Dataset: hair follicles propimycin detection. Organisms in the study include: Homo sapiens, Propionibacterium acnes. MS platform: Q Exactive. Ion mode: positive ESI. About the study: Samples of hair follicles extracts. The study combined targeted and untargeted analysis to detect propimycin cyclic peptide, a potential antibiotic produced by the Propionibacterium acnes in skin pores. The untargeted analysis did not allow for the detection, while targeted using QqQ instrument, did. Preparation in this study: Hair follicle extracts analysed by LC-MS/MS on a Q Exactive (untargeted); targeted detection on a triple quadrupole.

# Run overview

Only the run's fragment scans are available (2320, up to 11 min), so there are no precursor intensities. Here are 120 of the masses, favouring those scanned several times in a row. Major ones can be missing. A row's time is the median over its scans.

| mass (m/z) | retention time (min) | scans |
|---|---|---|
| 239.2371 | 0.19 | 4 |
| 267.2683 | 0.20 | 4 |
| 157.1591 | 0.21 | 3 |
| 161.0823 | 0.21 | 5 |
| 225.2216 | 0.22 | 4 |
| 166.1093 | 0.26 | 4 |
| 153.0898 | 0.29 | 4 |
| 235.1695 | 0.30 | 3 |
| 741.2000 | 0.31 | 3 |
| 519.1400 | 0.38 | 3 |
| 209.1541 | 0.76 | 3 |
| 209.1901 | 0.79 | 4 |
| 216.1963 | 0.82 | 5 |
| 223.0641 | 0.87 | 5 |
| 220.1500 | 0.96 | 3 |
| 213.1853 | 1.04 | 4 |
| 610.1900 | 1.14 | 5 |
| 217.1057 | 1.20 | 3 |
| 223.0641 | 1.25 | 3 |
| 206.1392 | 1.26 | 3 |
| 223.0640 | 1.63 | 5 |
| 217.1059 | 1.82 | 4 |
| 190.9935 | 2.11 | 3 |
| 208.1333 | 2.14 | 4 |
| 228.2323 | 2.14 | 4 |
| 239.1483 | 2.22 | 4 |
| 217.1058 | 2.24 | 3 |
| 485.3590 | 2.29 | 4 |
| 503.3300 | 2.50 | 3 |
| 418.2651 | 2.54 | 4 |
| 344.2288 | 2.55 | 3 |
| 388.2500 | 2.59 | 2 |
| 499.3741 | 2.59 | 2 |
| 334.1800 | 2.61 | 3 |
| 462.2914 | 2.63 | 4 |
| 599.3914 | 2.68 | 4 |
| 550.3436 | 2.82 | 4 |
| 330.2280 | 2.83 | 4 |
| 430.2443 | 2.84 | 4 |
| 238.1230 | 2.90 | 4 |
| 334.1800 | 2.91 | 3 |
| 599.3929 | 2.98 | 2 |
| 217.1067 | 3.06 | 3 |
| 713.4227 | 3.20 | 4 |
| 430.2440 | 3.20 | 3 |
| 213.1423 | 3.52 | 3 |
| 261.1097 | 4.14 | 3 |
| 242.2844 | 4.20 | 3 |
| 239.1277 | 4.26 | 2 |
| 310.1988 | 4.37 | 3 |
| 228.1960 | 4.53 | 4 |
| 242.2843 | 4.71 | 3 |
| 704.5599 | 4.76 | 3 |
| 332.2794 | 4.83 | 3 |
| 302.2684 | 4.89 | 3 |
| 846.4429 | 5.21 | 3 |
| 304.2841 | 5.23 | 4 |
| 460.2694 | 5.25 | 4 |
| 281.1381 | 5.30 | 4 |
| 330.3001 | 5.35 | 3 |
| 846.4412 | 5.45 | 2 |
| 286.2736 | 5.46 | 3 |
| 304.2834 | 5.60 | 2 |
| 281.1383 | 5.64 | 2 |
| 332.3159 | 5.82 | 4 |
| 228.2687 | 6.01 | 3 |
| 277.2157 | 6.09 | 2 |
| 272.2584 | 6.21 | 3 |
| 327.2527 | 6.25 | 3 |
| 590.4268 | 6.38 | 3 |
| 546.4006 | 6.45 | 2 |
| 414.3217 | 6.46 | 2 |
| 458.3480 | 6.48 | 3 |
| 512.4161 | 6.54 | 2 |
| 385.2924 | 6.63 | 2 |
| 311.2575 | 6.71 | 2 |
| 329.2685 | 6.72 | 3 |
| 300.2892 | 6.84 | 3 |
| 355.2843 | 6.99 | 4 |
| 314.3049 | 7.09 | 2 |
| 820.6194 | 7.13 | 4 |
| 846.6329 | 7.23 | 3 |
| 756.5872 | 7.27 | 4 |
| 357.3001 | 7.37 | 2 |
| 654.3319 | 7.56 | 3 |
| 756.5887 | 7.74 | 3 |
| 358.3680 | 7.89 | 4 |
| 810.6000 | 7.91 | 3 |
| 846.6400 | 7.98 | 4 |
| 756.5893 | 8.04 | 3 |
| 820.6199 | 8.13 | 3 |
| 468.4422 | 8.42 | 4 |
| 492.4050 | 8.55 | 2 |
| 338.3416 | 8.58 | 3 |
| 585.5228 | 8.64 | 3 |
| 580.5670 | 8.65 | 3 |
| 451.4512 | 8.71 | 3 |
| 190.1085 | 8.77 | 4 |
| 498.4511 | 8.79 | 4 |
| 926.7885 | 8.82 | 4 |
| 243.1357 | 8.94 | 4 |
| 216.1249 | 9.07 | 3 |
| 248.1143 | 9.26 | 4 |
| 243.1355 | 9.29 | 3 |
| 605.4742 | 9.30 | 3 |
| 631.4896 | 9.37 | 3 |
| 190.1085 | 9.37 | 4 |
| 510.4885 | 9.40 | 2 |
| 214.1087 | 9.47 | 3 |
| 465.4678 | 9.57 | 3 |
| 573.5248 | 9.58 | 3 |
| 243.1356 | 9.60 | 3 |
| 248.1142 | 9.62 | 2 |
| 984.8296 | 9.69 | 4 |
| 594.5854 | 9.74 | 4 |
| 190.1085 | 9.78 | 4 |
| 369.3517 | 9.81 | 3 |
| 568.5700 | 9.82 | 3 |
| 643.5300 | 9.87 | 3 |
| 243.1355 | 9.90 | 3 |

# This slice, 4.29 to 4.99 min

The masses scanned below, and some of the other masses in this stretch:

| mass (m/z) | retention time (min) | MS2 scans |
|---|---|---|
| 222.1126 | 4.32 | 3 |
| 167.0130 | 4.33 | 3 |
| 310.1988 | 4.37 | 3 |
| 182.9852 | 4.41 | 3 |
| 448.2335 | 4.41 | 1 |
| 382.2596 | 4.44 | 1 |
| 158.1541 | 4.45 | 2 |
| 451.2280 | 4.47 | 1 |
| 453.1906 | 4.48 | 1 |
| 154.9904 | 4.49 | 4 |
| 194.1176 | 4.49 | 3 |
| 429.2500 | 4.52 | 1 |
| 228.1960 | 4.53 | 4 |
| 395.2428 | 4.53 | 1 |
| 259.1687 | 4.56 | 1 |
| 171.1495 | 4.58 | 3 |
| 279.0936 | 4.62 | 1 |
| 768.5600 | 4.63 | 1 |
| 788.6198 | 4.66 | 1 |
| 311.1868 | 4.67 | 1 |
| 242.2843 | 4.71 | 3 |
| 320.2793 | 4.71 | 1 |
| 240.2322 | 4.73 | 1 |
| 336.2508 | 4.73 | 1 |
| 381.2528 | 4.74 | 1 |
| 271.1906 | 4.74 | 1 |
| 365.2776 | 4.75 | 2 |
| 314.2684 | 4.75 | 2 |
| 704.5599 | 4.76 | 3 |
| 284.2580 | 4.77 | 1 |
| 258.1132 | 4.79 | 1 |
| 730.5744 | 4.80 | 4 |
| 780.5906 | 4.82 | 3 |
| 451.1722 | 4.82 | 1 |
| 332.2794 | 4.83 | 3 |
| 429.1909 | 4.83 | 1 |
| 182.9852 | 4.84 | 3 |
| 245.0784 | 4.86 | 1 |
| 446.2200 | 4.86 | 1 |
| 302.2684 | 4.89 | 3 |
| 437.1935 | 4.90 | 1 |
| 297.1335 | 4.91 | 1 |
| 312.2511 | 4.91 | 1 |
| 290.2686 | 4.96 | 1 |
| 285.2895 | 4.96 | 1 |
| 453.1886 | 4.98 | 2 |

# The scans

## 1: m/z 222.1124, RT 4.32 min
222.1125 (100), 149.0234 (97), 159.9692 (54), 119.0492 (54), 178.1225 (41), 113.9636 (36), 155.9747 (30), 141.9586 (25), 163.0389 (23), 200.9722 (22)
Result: Best ion formula, uncertain: C12H16NO3+. This scan alone may not settle the call.
Peak formulas, by exact mass:
- m/z 119.0492 C8H7O+ loss of C4H9NO2
- m/z 149.0234 C8H5O3+ loss of C4H11N
- m/z 163.0389 C9H7O3+ loss of C3H9N
- m/z 178.1225 C11H16NO+ loss of CO2
- m/z 222.1125 precursor

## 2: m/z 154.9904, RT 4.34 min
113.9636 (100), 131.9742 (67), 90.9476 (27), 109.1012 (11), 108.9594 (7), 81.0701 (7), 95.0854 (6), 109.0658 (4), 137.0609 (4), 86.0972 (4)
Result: Probably not a sample metabolite as such: iron adduct ion, FeC4H7N2O+.

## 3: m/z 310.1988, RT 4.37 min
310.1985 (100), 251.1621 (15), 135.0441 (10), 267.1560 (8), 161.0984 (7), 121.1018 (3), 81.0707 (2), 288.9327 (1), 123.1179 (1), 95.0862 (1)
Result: C15H29NNaO4+; most likely C15H29NO4 as [M+Na]+. No structure assigned. Another ion of the same compound would help confirm this.
Peak formulas, by exact mass:
- m/z 81.0707 C6H9+
- m/z 95.0862 C7H11+
- m/z 121.1018 C9H13+
- m/z 123.1179 C9H15+ loss of C6H14NNaO4
- m/z 135.0441 C8H7O2+
- m/z 251.1621 C13H24NaO3+ loss of C2H5NO
- m/z 267.1560 C13H24NaO4+ loss of C2H5N
- m/z 310.1985 precursor

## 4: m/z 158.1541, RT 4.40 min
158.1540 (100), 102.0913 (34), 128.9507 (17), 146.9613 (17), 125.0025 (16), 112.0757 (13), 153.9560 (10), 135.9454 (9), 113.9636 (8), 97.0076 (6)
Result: Best ion formula, uncertain: C9H20NO+.

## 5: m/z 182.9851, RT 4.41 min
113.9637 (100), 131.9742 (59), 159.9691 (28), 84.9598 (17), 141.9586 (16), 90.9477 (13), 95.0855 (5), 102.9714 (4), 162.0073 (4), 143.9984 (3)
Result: Reads as inorganic or metal-containing ion.

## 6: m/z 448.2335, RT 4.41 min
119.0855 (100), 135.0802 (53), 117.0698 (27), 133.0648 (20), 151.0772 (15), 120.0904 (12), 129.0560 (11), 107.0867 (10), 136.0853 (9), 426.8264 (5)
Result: Best ion formula, uncertain: C24H34NO7+.
Peak formulas, by exact mass:
- m/z 117.0698 C9H9+
- m/z 119.0855 C9H11+
- m/z 133.0648 C9H9O+
- m/z 135.0802 C9H11O+

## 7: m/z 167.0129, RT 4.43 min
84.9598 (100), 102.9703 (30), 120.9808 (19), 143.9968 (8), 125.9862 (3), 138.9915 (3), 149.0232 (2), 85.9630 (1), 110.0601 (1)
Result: Reads as inorganic or metal-containing ion.

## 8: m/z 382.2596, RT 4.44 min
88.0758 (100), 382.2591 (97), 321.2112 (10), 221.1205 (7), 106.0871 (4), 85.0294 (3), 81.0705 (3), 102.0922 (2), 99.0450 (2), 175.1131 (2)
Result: Best ion formula, uncertain: C21H36NO5+.
Peak formulas, by exact mass:
- m/z 88.0758 C4H10NO+
- m/z 106.0871 C4H12NO2+
- m/z 382.2591 precursor

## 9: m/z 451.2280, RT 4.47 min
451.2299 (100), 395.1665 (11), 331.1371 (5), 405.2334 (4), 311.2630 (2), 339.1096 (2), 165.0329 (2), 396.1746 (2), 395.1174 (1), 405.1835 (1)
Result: Losses from the precursor: C4H8 to 395.1665. No confident formula. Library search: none.

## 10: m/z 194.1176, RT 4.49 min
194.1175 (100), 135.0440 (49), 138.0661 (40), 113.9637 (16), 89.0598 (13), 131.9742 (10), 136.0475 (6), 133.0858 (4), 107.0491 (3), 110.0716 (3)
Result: The ion is C11H16NO2+.

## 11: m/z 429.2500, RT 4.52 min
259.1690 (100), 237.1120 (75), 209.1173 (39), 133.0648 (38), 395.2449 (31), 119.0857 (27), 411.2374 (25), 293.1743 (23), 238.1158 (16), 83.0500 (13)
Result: Best ion formula, uncertain: C22H37O8+. This scan alone may not settle the call.
Peak formulas, by exact mass:
- m/z 83.0500 C5H7O+
- m/z 119.0857 C9H11+
- m/z 133.0648 C9H9O+
- m/z 209.1173 C12H17O3+
- m/z 237.1120 C13H17O4+ loss of C9H20O4
- m/z 293.1743 C17H25O4+ loss of C5H12O4
- m/z 411.2374 C22H35O7+ loss of H2O

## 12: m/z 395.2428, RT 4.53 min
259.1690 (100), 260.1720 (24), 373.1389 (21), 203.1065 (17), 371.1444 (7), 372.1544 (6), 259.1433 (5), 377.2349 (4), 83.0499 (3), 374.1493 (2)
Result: Best ion formula, uncertain: C22H35O6+. This scan alone may not settle the call.
Peak formulas, by exact mass:
- m/z 203.1065 C13H15O2+ loss of C9H20O4
- m/z 259.1690 C17H23O2+ loss of C5H12O4
Possible structures for C22H34O6 [M+H]+ (probability):
- CC(C)(C)c1cc(C=CC(=O)OCC(CO)(CO)CO)cc(C(C)(C)C)c1O (in silico): 0.13
- none of these: 0.87

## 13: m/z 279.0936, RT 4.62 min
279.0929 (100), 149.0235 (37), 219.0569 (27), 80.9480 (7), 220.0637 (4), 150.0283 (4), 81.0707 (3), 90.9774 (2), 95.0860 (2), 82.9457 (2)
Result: Best ion formula, uncertain: C18H16OP+. This spectrum alone may not be enough to confirm it.

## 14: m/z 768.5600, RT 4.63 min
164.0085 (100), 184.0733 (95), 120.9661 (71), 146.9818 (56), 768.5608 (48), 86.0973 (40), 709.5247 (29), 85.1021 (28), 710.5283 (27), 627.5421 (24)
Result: Losses from the precursor: C2H8NO4P to 627.5421. Low-mass fragments fit 86.0973 C5H12N+, 85.1021 C6H13+. No confident formula. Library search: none.

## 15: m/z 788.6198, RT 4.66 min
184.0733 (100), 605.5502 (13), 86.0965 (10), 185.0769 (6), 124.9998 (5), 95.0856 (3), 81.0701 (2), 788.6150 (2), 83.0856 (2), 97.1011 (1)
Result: PC 36:1, C44H86NO8P, [M+H]+; phosphatidylcholine by its class-specific fragments.
Peak formulas, by exact mass:
- m/z 86.0965 C5H12N+
- m/z 124.9998 C2H6O4P+
- m/z 184.0733 C5H15NO4P+
- m/z 605.5502 C39H73O4+ loss of C5H14NO4P
- m/z 788.6150 precursor

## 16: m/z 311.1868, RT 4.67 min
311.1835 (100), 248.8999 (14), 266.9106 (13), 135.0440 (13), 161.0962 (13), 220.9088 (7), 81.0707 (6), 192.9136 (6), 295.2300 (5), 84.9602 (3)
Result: Best ion formula, uncertain: C17H27O5+. This spectrum alone may not be enough to confirm it.

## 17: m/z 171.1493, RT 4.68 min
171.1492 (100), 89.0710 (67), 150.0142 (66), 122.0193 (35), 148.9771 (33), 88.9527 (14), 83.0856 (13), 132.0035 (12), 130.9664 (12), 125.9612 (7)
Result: Best ion formula, uncertain: C9H19N2O+. This spectrum alone may not be enough to confirm it.

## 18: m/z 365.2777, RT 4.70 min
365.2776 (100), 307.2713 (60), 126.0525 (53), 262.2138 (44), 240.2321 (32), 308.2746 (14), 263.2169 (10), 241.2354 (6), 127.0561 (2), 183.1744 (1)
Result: [M+Na]+ of C19H38N2O3: Lauramidopropyl betaine, CCCCCCCCCCCC(=O)NCCC[N+](C)(C)CC(=O)[O-], or an isomer much like it. Class: Carboxylic acids and derivatives.
Peak formulas, by exact mass:
- m/z 126.0525 C4H9NNaO2+
- m/z 240.2321 C15H30NO+ loss of C4H8NNaO2
- m/z 262.2138 C15H29NNaO+ loss of C4H9NO2
- m/z 307.2713 C17H36N2NaO+ loss of C2H2O2
- m/z 365.2776 precursor

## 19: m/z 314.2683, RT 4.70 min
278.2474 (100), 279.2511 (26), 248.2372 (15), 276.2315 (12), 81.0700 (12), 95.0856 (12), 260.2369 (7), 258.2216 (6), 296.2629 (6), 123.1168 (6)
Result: C18H36NO3+; most likely C18H35NO3 as [M+H]+. No structure assigned.
Peak formulas, by exact mass:
- m/z 81.0700 C6H9+
- m/z 95.0856 C7H11+
- m/z 123.1168 C9H15+ loss of C9H21NO3
- m/z 248.2372 C17H30N+
- m/z 260.2369 C18H30N+ loss of 3 H2O
- m/z 278.2474 C18H32NO+ loss of 2 H2O

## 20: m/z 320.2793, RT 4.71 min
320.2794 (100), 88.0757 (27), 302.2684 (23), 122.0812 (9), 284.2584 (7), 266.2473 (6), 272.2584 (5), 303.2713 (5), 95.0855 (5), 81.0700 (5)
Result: C17H38NO4+; most likely C17H37NO4 as [M+H]+. No structure assigned. This scan alone may not settle the call.
Peak formulas, by exact mass:
- m/z 81.0700 C6H9+
- m/z 88.0757 C4H10NO+
- m/z 95.0855 C7H11+
- m/z 122.0812 C4H12NO3+ loss of C13H26O
- m/z 266.2473 C17H32NO+ loss of 3 H2O
- m/z 272.2584 C16H34NO2+ loss of CH4O2
- m/z 284.2584 C17H34NO2+ loss of 2 H2O
- m/z 302.2684 C17H36NO3+ loss of H2O
- m/z 320.2794 precursor

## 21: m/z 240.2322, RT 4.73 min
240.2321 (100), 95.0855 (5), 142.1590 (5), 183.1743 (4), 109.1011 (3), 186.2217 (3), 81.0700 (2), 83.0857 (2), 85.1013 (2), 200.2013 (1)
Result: The ion is C15H30NO+.
Peak formulas, by exact mass:
- m/z 81.0700 C6H9+ loss of C9H21NO
- m/z 83.0857 C6H11+ loss of C9H19NO
- m/z 85.1013 C6H13+ loss of C9H17NO
- m/z 95.0855 C7H11+ loss of C8H19NO
- m/z 109.1011 C8H13+ loss of C7H17NO
- m/z 142.1590 C9H20N+ loss of C6H10O
- m/z 183.1743 C12H23O+ loss of C3H7N
- m/z 186.2217 C12H28N+ loss of C3H2O
- m/z 200.2013 C12H26NO+ loss of C3H4
- m/z 240.2321 precursor

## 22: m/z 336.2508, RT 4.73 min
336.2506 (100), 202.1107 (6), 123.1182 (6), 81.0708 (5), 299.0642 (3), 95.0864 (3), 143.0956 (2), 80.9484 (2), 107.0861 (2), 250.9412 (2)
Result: Appears at about the same time as scan 19, and the two masses fit one molecule, C18H35NO3, as [M+H]+ there and [M+Na]+ here. The ion is then C18H35NNaO3+.

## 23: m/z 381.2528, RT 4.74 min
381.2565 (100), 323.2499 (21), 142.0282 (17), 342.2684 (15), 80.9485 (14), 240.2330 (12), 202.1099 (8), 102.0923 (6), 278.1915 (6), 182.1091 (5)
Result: Elutes with scan 18, and the two masses fit one molecule, C19H38N2O3, as [M+Na]+ there and [M+K]+ here. Going by this scan only: Losses from the precursor: C2H8NO4P to 240.2330. Low-mass fragments fit 102.0923 C5H12NO+. No confident formula. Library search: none.

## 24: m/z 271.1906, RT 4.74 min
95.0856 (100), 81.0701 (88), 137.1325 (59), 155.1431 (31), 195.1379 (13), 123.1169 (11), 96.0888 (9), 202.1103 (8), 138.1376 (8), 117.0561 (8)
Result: C15H27O4+; most likely C15H26O4 as [M+H]+. No structure assigned.
Peak formulas, by exact mass:
- m/z 81.0701 C6H9+ loss of C9H18O4
- m/z 95.0856 C7H11+ loss of C8H16O4
- m/z 123.1169 C9H15+ loss of C6H12O4
- m/z 137.1325 C10H17+ loss of C5H10O4
- m/z 155.1431 C10H19O+ loss of C5H8O3
- m/z 195.1379 C12H19O2+ loss of C3H8O2

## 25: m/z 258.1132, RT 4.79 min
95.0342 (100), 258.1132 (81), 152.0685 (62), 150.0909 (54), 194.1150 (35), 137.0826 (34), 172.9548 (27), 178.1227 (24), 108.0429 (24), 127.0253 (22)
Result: No confident formula. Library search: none.

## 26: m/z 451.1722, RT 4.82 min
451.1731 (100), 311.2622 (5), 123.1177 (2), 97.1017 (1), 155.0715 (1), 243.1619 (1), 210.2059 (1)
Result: Best ion formula, uncertain: C24H28NaO7+. Another ion of the same compound would help confirm this.

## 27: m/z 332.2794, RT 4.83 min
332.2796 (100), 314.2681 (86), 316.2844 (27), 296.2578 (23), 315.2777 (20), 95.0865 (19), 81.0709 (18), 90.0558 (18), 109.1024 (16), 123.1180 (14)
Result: C18H38NO4+; most likely C18H37NO4 as [M+H]+. No structure assigned.
Peak formulas, by exact mass:
- m/z 81.0709 C6H9+
- m/z 90.0558 C3H8NO2+
- m/z 95.0865 C7H11+
- m/z 296.2578 C18H34NO2+ loss of 2 H2O
- m/z 314.2681 C18H36NO3+ loss of H2O
- m/z 332.2796 precursor

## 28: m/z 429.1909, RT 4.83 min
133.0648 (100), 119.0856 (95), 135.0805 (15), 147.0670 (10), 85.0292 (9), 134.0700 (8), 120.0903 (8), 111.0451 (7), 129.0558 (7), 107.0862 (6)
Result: Best ion formula, uncertain: C24H29O7+.
Peak formulas, by exact mass:
- m/z 85.0292 C4H5O2+
- m/z 107.0862 C8H11+
- m/z 119.0856 C9H11+
- m/z 133.0648 C9H9O+
- m/z 135.0805 C9H11O+

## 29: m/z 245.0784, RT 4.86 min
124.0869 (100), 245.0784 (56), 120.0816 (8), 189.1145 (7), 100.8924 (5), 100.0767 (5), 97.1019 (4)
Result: Best ion formula, uncertain: C12H14NaO4+. This scan alone may not settle the call.

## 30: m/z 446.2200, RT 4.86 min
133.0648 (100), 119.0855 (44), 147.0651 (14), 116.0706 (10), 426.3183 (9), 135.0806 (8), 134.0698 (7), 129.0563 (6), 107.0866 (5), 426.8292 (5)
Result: Low-mass fragments fit 119.0855 C9H11+, 116.0706 C5H10NO2+. No confident formula. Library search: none.

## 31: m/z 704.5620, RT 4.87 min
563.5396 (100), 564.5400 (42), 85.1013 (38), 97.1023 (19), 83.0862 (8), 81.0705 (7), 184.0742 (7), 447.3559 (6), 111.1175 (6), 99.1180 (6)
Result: The ion is C39H79NO7P+. Class: Glycerophospholipids.
Peak formulas, by exact mass:
- m/z 81.0705 C6H9+
- m/z 83.0862 C6H11+
- m/z 85.1013 C6H13+
- m/z 111.1175 C8H15+
- m/z 184.0742 C5H15NO4P+
- m/z 563.5396 C37H71O3+ loss of C2H8NO4P

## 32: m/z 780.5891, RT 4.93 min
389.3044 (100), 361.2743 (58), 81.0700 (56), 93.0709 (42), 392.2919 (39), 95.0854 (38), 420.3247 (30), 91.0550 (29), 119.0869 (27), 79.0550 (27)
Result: The ion is C45H83NO7P+. Class: Glycerophospholipids.
Peak formulas, by exact mass:
- m/z 79.0550 C6H7+
- m/z 81.0700 C6H9+
- m/z 91.0550 C7H7+
- m/z 93.0709 C7H9+
- m/z 95.0854 C7H11+
- m/z 361.2743 C23H37O3+
- m/z 389.3044 C25H41O3+
- m/z 392.2919 C20H43NO4P+

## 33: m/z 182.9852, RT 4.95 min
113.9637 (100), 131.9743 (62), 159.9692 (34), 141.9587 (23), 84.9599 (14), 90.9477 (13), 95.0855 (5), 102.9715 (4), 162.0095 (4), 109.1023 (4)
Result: Reads as inorganic or metal-containing ion.

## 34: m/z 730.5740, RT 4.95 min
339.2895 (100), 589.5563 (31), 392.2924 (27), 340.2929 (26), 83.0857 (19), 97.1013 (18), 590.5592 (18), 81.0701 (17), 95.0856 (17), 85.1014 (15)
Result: The ion is C41H81NO7P+. Class: Glycerophospholipids.
Peak formulas, by exact mass:
- m/z 81.0701 C6H9+
- m/z 83.0857 C6H11+
- m/z 85.1014 C6H13+
- m/z 95.0856 C7H11+
- m/z 97.1013 C7H13+
- m/z 339.2895 C21H39O3+
- m/z 589.5563 C39H73O3+ loss of C2H8NO4P

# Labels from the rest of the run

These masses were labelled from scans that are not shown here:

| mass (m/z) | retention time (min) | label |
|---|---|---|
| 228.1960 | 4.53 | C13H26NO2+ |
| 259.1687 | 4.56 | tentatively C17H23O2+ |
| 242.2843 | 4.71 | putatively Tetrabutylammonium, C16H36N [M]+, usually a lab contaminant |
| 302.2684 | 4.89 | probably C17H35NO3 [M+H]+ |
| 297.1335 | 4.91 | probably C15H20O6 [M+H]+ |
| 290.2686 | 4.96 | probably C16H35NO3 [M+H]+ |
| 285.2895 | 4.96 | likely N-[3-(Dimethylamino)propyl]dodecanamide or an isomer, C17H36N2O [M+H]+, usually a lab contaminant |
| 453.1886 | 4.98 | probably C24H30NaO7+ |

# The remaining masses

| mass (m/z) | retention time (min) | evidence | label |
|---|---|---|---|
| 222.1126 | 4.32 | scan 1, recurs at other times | tentatively C12H16NO3+ (perhaps background, or a peak's tail) |
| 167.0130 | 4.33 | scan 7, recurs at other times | probably an inorganic or metal-containing ion (perhaps background, or a peak's tail) |
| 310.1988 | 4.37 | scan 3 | probably C15H29NO4 [M+Na]+ |
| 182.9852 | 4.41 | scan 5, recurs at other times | probably an inorganic or metal-containing ion (perhaps background, or a peak's tail) |
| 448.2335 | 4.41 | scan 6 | tentatively C24H34NO7+ |
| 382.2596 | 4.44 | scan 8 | tentatively C21H36NO5+ |
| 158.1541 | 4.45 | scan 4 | tentatively C9H20NO+ |
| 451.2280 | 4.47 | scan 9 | unlabelled |
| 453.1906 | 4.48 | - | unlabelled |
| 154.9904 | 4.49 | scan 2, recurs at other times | probably an iron adduct ion (perhaps background, or a peak's tail) |
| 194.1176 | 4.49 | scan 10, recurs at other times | probably C11H16NO2+ (perhaps background, or a peak's tail) |
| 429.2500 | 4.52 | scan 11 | tentatively C22H37O8+ |
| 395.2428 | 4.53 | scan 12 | tentatively C22H35O6+ |
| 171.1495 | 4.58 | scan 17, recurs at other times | tentatively C9H19N2O+ (perhaps background, or a peak's tail) |
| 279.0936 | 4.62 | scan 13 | tentatively C18H16OP+ |
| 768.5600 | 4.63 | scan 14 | unlabelled |
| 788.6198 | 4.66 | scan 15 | PC 36:1, C44H86NO8P [M+H]+ |
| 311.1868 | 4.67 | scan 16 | tentatively C17H27O5+ |
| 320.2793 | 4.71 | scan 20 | probably C17H37NO4 [M+H]+ |
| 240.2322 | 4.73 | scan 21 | C15H30NO+ |
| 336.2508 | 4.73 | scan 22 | probably C18H35NNaO3+ |
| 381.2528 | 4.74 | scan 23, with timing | probably [M+K]+ of the molecule that gives 365.2776 (Lauramidopropyl betaine or an isomer), usually a lab contaminant |
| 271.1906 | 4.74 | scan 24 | probably C15H26O4 [M+H]+ |
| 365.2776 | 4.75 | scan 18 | Lauramidopropyl betaine or an isomer, C19H38N2O3 [M+Na]+, usually a lab contaminant |
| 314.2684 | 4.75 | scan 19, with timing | probably [M+H-H2O]+ of the molecule that gives 332.2794 (C18H37NO4) |
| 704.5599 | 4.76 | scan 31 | C39H79NO7P+ |
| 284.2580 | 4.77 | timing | probably [M+H-2H2O]+ of the molecule that gives 320.2793 (C17H37NO4) |
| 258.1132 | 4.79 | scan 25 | unlabelled |
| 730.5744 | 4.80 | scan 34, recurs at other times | C41H81NO7P+ (perhaps background, or a peak's tail) |
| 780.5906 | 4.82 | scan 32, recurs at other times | C45H83NO7P+ (perhaps background, or a peak's tail) |
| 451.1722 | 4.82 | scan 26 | tentatively C24H28NaO7+ |
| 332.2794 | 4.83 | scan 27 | probably C18H37NO4 [M+H]+ |
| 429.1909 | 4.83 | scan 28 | tentatively C24H29O7+ |
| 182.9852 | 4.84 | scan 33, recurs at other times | probably an inorganic or metal-containing ion (perhaps background, or a peak's tail) |
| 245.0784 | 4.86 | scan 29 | tentatively C12H14NaO4+ |
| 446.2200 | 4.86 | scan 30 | unlabelled |
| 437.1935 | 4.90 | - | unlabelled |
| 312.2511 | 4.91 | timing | probably [M+Na]+ of the molecule that gives 290.2686 (C16H35NO3) |

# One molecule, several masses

- At 4.71 min, 2 masses probably come from one molecule, C17H37NO4: 320.2793 [M+H]+ and 284.2580 [M+H-2H2O]+.
- At 4.75 min, 2 masses probably come from one molecule, Lauramidopropyl betaine or an isomer (C19H38N2O3), usually a lab contaminant: 365.2776 [M+Na]+ and 381.2528 [M+K]+.
- At 4.83 min, 2 masses probably come from one molecule, C18H37NO4: 332.2794 [M+H]+ and 314.2684 [M+H-H2O]+.
- At 4.96 min, 2 masses probably come from one molecule, C16H35NO3: 290.2686 [M+H]+ and 312.2511 [M+Na]+.